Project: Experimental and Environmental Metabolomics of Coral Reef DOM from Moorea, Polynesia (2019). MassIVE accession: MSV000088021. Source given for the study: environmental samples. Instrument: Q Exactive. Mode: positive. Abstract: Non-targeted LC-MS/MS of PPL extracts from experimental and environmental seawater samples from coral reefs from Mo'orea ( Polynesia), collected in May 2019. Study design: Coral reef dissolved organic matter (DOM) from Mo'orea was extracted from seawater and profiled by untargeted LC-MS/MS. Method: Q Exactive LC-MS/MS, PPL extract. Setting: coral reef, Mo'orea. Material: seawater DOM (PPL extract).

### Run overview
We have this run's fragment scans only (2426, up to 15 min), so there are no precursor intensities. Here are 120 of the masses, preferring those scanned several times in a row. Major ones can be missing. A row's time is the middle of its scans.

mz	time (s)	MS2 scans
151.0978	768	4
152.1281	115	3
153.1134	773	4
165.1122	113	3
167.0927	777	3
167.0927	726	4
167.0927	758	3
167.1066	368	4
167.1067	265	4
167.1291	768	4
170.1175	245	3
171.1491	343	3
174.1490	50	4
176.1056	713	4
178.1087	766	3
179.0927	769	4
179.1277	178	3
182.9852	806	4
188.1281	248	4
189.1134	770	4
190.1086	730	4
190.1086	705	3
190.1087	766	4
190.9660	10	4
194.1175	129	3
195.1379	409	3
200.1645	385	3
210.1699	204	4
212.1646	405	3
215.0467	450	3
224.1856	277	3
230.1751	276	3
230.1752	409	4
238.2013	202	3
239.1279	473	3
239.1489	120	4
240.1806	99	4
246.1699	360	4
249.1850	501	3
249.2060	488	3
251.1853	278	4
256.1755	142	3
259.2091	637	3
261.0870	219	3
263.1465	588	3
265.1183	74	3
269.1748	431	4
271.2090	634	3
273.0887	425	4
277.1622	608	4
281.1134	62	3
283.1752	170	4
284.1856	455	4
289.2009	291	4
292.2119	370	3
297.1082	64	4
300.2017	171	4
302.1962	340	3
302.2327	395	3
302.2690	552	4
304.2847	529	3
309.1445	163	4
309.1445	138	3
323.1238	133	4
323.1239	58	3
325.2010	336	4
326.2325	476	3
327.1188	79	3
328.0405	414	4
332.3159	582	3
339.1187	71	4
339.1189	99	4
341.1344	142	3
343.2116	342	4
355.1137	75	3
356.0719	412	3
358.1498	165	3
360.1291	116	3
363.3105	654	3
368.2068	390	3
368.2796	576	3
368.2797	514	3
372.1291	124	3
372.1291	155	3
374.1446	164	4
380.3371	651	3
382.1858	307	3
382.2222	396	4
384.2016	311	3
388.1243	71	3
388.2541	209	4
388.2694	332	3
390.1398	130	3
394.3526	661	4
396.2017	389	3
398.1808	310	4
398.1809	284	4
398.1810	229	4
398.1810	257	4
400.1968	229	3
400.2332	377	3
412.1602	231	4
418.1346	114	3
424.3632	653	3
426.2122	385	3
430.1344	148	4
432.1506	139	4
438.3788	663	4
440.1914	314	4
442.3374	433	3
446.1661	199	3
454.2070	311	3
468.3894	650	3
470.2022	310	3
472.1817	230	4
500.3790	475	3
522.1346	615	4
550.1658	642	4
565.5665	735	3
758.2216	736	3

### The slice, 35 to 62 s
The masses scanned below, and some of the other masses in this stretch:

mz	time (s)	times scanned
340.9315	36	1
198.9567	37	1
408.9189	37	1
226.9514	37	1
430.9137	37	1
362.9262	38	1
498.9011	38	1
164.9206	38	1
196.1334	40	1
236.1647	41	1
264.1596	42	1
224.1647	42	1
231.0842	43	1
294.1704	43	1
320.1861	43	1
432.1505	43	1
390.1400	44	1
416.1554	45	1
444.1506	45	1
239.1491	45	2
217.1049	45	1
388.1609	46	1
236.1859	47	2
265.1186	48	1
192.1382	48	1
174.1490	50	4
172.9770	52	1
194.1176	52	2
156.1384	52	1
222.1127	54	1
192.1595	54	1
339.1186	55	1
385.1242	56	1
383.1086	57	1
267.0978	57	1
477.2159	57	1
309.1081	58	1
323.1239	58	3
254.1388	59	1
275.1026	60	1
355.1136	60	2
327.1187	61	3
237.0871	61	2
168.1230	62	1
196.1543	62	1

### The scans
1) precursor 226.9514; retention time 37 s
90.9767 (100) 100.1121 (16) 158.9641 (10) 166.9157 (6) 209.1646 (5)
Likely salt cluster ion.

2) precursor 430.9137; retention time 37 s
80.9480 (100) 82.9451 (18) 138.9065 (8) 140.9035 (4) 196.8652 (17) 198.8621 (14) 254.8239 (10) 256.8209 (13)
Likely salt cluster ion.

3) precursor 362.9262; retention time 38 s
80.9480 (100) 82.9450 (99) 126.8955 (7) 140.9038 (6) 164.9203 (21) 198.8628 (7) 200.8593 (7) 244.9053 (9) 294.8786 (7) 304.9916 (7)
Likely salt cluster ion.

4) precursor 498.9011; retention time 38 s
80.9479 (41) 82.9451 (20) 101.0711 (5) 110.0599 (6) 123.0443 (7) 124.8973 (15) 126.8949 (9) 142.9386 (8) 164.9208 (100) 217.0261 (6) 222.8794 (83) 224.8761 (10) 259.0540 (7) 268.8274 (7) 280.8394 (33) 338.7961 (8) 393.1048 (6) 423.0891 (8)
Likely salt cluster ion.

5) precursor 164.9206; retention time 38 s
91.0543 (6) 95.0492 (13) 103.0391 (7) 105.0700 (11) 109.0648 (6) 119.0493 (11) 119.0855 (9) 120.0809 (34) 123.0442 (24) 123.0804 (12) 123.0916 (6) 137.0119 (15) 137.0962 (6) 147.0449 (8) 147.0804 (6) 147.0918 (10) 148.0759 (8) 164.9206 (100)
Not annotated.

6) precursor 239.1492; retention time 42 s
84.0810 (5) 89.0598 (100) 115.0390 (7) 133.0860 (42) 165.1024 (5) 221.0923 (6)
[M+H]+ of C10H22O6, probably pentaethylene glycol, OCCOCCOCCOCCOCCO. Class: Organooxygen compounds.
Candidates for C10H22O6 [M+H]+, with the chance of each: 0.84 pentaethylene glycol, OCCOCCOCCOCCOCCO; 0.16 none of these
Assigned peaks: 133.0860 = C6H13O3+ from *CCOCCOCCO; 115.0390 = C5H7O3+; 89.0598 = C4H9O2+ from *CCOCCO

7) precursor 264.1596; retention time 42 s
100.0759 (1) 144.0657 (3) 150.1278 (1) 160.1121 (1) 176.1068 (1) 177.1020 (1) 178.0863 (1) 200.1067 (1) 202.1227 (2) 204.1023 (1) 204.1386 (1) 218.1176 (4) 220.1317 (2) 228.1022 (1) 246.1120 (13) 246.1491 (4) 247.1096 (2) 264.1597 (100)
Composition C15H22NO3+; not identified further.

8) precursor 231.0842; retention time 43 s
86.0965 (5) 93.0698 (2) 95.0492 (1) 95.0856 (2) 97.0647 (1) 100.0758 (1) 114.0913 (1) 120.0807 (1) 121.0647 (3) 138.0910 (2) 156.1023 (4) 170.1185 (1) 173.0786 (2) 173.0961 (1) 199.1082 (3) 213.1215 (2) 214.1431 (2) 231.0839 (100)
By mass alone: 138.0910 C8H12NO+, 121.0647 C8H9O+, 100.0758 C5H10NO+, 95.0492 C6H7O+, 93.0698 C7H9+.

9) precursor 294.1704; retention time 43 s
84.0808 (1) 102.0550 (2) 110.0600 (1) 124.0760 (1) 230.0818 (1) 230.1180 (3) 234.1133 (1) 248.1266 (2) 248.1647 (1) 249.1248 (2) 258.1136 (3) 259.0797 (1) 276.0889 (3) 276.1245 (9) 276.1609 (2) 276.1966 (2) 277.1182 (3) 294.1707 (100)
Composition C16H24NO4+; not identified further. This scan alone may not settle the call.
Assigned peaks: 294.1707 = C16H24NO4+ precursor; 248.1647 = C15H22NO2+ (loss of CH2O2); 234.1133 = C13H16NO3+ (loss of C3H8O); 230.1180 = C14H16NO2+; 124.0760 = C7H10NO+ (loss of C9H14O3); 110.0600 = C6H8NO+ (loss of C10H16O3); 102.0550 = C4H8NO2+ (loss of C12H16O2); 84.0808 = C5H10N+

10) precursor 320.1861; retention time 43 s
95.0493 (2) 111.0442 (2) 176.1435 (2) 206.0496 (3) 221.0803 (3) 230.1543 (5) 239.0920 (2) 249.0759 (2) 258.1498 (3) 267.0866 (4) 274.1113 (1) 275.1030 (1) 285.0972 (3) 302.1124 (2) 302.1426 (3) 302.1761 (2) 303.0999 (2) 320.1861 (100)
Ion formula probably C18H26NO4+. This scan alone may not settle the call.
Assigned peaks: 320.1861 = C18H26NO4+ precursor; 302.1761 = C18H24NO3+ (loss of H2O); 258.1498 = C16H20NO2+ (loss of C2H6O2); 230.1543 = C15H20NO+ (loss of C3H6O3); 221.0803 = C12H13O4+ (loss of C6H13N); 176.1435 = C12H18N+ (loss of C6H8O4); 111.0442 = C6H7O2+; 95.0493 = C6H7O+

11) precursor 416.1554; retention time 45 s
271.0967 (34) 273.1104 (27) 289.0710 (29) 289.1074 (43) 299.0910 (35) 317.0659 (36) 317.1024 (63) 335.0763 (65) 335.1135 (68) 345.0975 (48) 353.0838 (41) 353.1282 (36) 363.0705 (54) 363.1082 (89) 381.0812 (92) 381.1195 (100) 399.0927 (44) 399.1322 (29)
C18H26NO10+; most likely C18H22O10 as [M+NH4]+. No structure assigned.
Assigned peaks: 363.1082 = C18H19O8+ (loss of 2 H2O + NH3); 345.0975 = C18H17O7+; 335.1135 = C17H19O7+; 335.0763 = C16H15O8+; 317.1024 = C17H17O6+; 317.0659 = C16H13O7+; 299.0910 = C17H15O5+; 289.1074 = C16H17O5+; 289.0710 = C15H13O6+; 271.0967 = C16H15O4+

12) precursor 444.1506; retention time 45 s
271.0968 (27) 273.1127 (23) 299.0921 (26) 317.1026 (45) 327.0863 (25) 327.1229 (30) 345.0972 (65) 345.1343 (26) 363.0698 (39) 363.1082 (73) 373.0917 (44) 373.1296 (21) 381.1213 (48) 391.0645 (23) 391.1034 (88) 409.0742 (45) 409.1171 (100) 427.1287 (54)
C19H26NO11+; most likely C19H22O11 as [M+NH4]+. No structure assigned.
Assigned peaks: 391.1034 = C19H19O9+ (loss of 2 H2O + NH3); 373.0917 = C19H17O8+; 363.1082 = C18H19O8+; 345.0972 = C18H17O7+; 327.0863 = C18H15O6+; 317.1026 = C17H17O6+; 299.0921 = C17H15O5+; 273.1127 = C16H17O4+ (loss of C3H9NO7); 271.0968 = C16H15O4+

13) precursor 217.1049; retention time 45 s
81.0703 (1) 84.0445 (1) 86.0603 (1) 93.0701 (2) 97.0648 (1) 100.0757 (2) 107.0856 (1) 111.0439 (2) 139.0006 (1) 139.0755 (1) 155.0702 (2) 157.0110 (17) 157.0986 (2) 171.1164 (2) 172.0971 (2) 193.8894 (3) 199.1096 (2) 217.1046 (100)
By mass alone: 172.0971 C8H14NO3+, 171.1164 C13H15+, 111.0439 C6H7O2+, 107.0856 C8H11+, 100.0757 C5H10NO+, 93.0701 C7H9+, 86.0603 C4H8NO+, 84.0445 C4H6NO+, 81.0703 C6H9+.

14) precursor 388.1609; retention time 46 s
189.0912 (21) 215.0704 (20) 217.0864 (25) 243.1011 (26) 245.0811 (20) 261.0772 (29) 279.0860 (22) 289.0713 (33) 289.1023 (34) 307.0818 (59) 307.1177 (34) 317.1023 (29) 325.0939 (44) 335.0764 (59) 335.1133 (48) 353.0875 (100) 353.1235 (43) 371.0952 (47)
C17H26NO9+; most likely C17H22O9 as [M+NH4]+. No structure assigned.
Assigned peaks: 353.1235 = C17H21O8+ (loss of H2O + NH3); 335.1133 = C17H19O7+ (loss of 2 H2O + NH3); 317.1023 = C17H17O6+; 307.1177 = C16H19O6+; 307.0818 = C15H15O7+; 289.0713 = C15H13O6+; 279.0860 = C14H15O6+; 245.0811 = C14H13O4+; 243.1011 = C15H15O3+; 189.0912 = C12H13O2+ (loss of C5H13NO7)

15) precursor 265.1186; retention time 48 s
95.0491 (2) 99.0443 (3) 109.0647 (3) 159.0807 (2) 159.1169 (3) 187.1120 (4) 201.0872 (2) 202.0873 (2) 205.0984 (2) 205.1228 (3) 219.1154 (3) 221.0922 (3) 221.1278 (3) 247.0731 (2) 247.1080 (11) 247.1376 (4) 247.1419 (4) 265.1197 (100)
C13H17N2O4+; most likely C13H16N2O4 as [M+H]+. No structure assigned.
Candidates for C13H16N2O4 [M+H]+, with the chance of each: 0.13 COc1ccc(C2=NNC(=O)CC2CO)cc1OC; 0.87 none of these
Assigned peaks: 265.1197 = C13H17N2O4+ precursor; 247.1080 = C13H15N2O3+ (loss of H2O); 221.1278 = C12H17N2O2+ (loss of CO2); 221.0922 = C11H13N2O3+ (loss of C2H4O); 202.0873 = C12H12NO2+ (loss of CH5NO2); 201.0872 = C8H13N2O4+ (loss of C5H4); 159.1169 = C12H15+ (loss of CH2N2O4); 159.0807 = C11H11O+ (loss of C2H6N2O3); 109.0647 = C7H9O+ (loss of C6H8N2O3); 99.0443 = C5H7O2+ (loss of C8H10N2O2); 95.0491 = C6H7O+ (loss of C7H10N2O3)

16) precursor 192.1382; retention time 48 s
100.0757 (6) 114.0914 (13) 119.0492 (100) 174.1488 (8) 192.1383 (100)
Tentatively DEET, CCN(CC)C(=O)c1cccc(C)c1 or a related isomer (C12H17NO, [M+H]+). Class: Benzene and substituted derivatives.
Candidates for C12H17NO [M+H]+, with the chance of each: 0.34 DEET, CCN(CC)C(=O)c1cccc(C)c1; 0.04 N,N-diethyl-4-methylbenzamide, CCN(CC)C(=O)c1ccc(C)cc1; 0.62 none of these
Assigned peaks: 192.1383 = C12H18NO+ precursor; 119.0492 = C8H7O+ (loss of C4H11N); 114.0914 = C6H12NO+ (loss of C6H6); 100.0757 = C5H10NO+ (loss of C7H8)

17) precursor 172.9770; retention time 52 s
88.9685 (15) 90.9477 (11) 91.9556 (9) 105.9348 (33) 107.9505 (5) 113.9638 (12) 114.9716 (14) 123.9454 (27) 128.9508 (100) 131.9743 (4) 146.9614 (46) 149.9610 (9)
Likely inorganic or metal-containing ion.

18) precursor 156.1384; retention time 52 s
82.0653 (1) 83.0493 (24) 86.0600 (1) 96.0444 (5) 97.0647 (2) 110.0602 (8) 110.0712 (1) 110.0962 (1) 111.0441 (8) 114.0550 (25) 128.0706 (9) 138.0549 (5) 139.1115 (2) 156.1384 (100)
Composition C9H18NO+; not identified further.

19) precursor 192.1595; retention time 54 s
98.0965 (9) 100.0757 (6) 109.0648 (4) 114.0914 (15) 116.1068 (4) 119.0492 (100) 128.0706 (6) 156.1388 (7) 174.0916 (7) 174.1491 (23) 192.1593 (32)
Composition C9H22NO3+; not identified further. This scan alone may not settle the call.

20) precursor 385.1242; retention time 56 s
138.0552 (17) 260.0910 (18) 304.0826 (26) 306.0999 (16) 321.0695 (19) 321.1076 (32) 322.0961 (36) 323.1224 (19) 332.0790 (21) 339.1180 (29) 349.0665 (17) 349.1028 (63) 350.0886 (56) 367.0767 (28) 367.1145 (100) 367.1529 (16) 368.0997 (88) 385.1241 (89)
C16H21N2O9+; most likely C16H20N2O9 as [M+H]+. No structure assigned.
Assigned peaks: 385.1241 = C16H21N2O9+ precursor; 367.1145 = C16H19N2O8+ (loss of H2O); 349.1028 = C16H17N2O7+ (loss of 2 H2O); 339.1180 = C15H19N2O7+ (loss of CH2O2); 321.1076 = C15H17N2O6+ (loss of CH2O2 + H2O); 304.0826 = C15H14NO6+; 260.0910 = C14H14NO4+ (loss of C2H7NO5); 138.0552 = C7H8NO2+

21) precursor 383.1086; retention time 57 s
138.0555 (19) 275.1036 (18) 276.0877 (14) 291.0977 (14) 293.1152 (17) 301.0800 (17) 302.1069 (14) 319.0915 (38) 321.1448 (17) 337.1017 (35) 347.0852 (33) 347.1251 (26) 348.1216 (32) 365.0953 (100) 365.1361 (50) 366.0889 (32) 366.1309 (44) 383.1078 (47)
By mass alone: 138.0555 C7H8NO2+.

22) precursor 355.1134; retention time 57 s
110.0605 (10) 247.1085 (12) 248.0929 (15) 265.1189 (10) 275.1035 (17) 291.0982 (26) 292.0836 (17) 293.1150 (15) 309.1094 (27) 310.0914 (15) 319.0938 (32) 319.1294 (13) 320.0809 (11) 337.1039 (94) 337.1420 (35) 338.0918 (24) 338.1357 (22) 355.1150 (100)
C15H19N2O8+; most likely C15H18N2O8 as [M+H]+. No structure assigned.
Assigned peaks: 355.1150 = C15H19N2O8+ precursor; 337.1039 = C15H17N2O7+ (loss of H2O); 310.0914 = C14H16NO7+ (loss of CH3NO); 291.0982 = C14H15N2O5+ (loss of CH2O2 + H2O); 275.1035 = C14H15N2O4+ (loss of CH4O4); 265.1189 = C13H17N2O4+ (loss of C2H2O4); 247.1085 = C13H15N2O3+ (loss of C2H4O5); 110.0605 = C6H8NO+

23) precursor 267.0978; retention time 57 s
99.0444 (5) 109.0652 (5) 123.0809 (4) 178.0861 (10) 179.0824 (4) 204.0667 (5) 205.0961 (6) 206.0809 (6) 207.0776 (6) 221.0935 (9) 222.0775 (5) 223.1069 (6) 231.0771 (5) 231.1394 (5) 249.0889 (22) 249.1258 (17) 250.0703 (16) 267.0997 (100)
Precursor loses NH3 to 250.0703, 2 H2O to 231.0771, CH2O2 to 221.0935, C2H4O2 to 207.0776. By mass alone: 123.0809 C8H11O+, 109.0652 C7H9O+, 99.0444 C5H7O2+.

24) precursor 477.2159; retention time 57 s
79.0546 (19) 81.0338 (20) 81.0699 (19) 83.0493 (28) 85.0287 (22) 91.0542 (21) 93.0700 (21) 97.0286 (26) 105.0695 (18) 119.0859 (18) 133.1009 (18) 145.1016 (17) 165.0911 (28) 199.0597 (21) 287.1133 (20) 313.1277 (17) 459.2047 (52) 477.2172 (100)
Precursor loses H2O to 459.2047. Candidate ion formulas, none certain: C22H39O7P2+ 0.70; C22H37O9S+ 0.13. The first would be C22H38O7P2 as [M+H]+. Under C22H39O7P2+: fragment formulas: 459.2047 C22H37O6P2+, 165.0911 C10H13O2+, 145.1016 C11H13+, 133.1009 C10H13+, 119.0859 C9H11+, 105.0695 C8H9+, 97.0286 C5H5O2+, 93.0700 C7H9+, 91.0542 C7H7+, 85.0287 C4H5O2+, 83.0493 C5H7O+, 81.0699 C6H9+, 81.0338 C5H5O+, 79.0546 C6H7+.

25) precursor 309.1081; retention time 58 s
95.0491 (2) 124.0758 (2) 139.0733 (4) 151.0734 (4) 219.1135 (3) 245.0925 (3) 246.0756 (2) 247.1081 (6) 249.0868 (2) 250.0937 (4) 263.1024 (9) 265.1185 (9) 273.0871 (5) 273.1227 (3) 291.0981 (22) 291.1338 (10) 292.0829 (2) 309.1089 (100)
C14H17N2O6+; most likely C14H16N2O6 as [M+H]+. No structure assigned.
Candidates for C14H16N2O6 [M+H]+, with the chance of each: 0.10 Indicaxanthin, O=C([O-])C1=CC(=CC=[N+]2CCCC2C(=O)O)CC(C(=O)O)N1; 0.90 none of these
Assigned peaks: 309.1089 = C14H17N2O6+ precursor; 291.0981 = C14H15N2O5+ (loss of H2O); 273.0871 = C14H13N2O4+ (loss of 2 H2O); 265.1185 = C13H17N2O4+ (loss of CO2); 263.1024 = C13H15N2O4+ (loss of CH2O2); 249.0868 = C12H13N2O4+ (loss of C2H4O2); 247.1081 = C13H15N2O3+ (loss of CH2O3); 246.0756 = C13H12NO4+ (loss of CH5NO2); 245.0925 = C13H13N2O3+ (loss of CH2O2 + H2O); 219.1135 = C12H15N2O2+ (loss of C2H2O4); 124.0758 = C7H10NO+ (loss of C7H7NO5); 95.0491 = C6H7O+

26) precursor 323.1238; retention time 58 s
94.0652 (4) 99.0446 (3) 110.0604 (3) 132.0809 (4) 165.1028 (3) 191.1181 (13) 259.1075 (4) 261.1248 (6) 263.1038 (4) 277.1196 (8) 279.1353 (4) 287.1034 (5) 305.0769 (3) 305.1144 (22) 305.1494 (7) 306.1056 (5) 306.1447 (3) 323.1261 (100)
Precursor loses H2O to 305.1144, 2 H2O to 287.1034, CO2 to 279.1353, CH2O2 to 277.1196. By mass alone: 165.1028 C9H13N2O+, 132.0809 C9H10N+, 110.0604 C6H8NO+, 99.0446 C5H7O2+, 94.0652 C6H8N+.

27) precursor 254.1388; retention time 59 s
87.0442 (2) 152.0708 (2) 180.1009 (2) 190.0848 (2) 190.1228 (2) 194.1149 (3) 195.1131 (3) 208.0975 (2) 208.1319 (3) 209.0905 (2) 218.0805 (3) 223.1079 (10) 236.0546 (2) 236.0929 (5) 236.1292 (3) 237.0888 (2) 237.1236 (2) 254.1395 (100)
Composition C13H20NO4+; not identified further. This ion alone may not settle the call.

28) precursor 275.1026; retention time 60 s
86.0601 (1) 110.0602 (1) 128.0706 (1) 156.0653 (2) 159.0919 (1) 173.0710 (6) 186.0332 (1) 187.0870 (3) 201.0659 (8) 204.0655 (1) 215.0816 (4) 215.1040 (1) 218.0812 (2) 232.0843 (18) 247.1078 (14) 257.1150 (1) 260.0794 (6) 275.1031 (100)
C14H15N2O4+; most likely C14H14N2O4 as [M+H]+. No structure assigned.
Assigned peaks: 275.1031 = C14H15N2O4+ precursor; 260.0794 = C13H12N2O4+•; 247.1078 = C13H15N2O3+ (loss of CO); 232.0843 = C12H12N2O3+•; 218.0812 = C12H12NO3+ (loss of C2H3NO); 215.0816 = C12H11N2O2+ (loss of C2H4O2); 204.0655 = C11H10NO3+ (loss of C3H5NO); 201.0659 = C11H9N2O2+ (loss of C3H6O2); 187.0870 = C11H11N2O+ (loss of C3H4O3); 173.0710 = C10H9N2O+ (loss of C4H6O3); 159.0919 = C10H11N2+ (loss of C4H4O4); 156.0653 = C7H10NO3+ (loss of C7H5NO); 128.0706 = C6H10NO2+ (loss of C8H5NO2); 110.0602 = C6H8NO+ (loss of C8H7NO3); 86.0601 = C4H8NO+ (loss of C10H7NO3)

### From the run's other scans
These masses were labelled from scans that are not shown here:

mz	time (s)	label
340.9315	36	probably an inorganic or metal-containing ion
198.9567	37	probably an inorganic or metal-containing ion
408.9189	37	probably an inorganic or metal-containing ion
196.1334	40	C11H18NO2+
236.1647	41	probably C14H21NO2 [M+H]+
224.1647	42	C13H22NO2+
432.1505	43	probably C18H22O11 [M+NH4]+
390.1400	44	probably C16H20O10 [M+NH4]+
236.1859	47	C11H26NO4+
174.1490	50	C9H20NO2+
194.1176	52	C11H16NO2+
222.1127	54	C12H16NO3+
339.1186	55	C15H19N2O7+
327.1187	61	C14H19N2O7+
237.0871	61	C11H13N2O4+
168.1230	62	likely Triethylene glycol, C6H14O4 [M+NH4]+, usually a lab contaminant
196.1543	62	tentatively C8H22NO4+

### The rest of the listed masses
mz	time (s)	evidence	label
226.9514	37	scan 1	probably a salt cluster ion
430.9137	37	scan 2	probably a salt cluster ion
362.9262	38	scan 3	probably a salt cluster ion
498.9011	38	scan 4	probably a salt cluster ion
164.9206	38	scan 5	not assigned
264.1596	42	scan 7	probably C15H22NO3+
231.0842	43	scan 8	not assigned
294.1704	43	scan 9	probably C16H24NO4+
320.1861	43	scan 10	tentatively C18H26NO4+
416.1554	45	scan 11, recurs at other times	probably C18H22O10 [M+NH4]+ (perhaps background, or a peak's tail)
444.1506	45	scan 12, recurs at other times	probably C19H22O11 [M+NH4]+ (perhaps background, or a peak's tail)
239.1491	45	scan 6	likely pentaethylene glycol, C10H22O6 [M+H]+, usually a lab contaminant
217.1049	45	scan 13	not assigned
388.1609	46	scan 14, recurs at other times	probably C17H22O9 [M+NH4]+ (perhaps background, or a peak's tail)
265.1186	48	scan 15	probably C13H16N2O4 [M+H]+
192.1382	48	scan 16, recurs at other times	tentatively DEET or an isomer, C12H17NO [M+H]+ (perhaps background, or a peak's tail)
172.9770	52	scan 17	probably an inorganic or metal-containing ion
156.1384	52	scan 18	probably C9H18NO+
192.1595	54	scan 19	probably C9H22NO3+
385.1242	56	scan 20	probably C16H20N2O9 [M+H]+
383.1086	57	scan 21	not assigned
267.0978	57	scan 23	not assigned
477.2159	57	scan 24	not assigned
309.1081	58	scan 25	probably C14H16N2O6 [M+H]+
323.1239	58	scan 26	not assigned
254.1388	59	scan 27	probably C13H20NO4+
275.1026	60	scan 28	probably C14H14N2O4 [M+H]+
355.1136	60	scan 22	probably C15H18N2O8 [M+H]+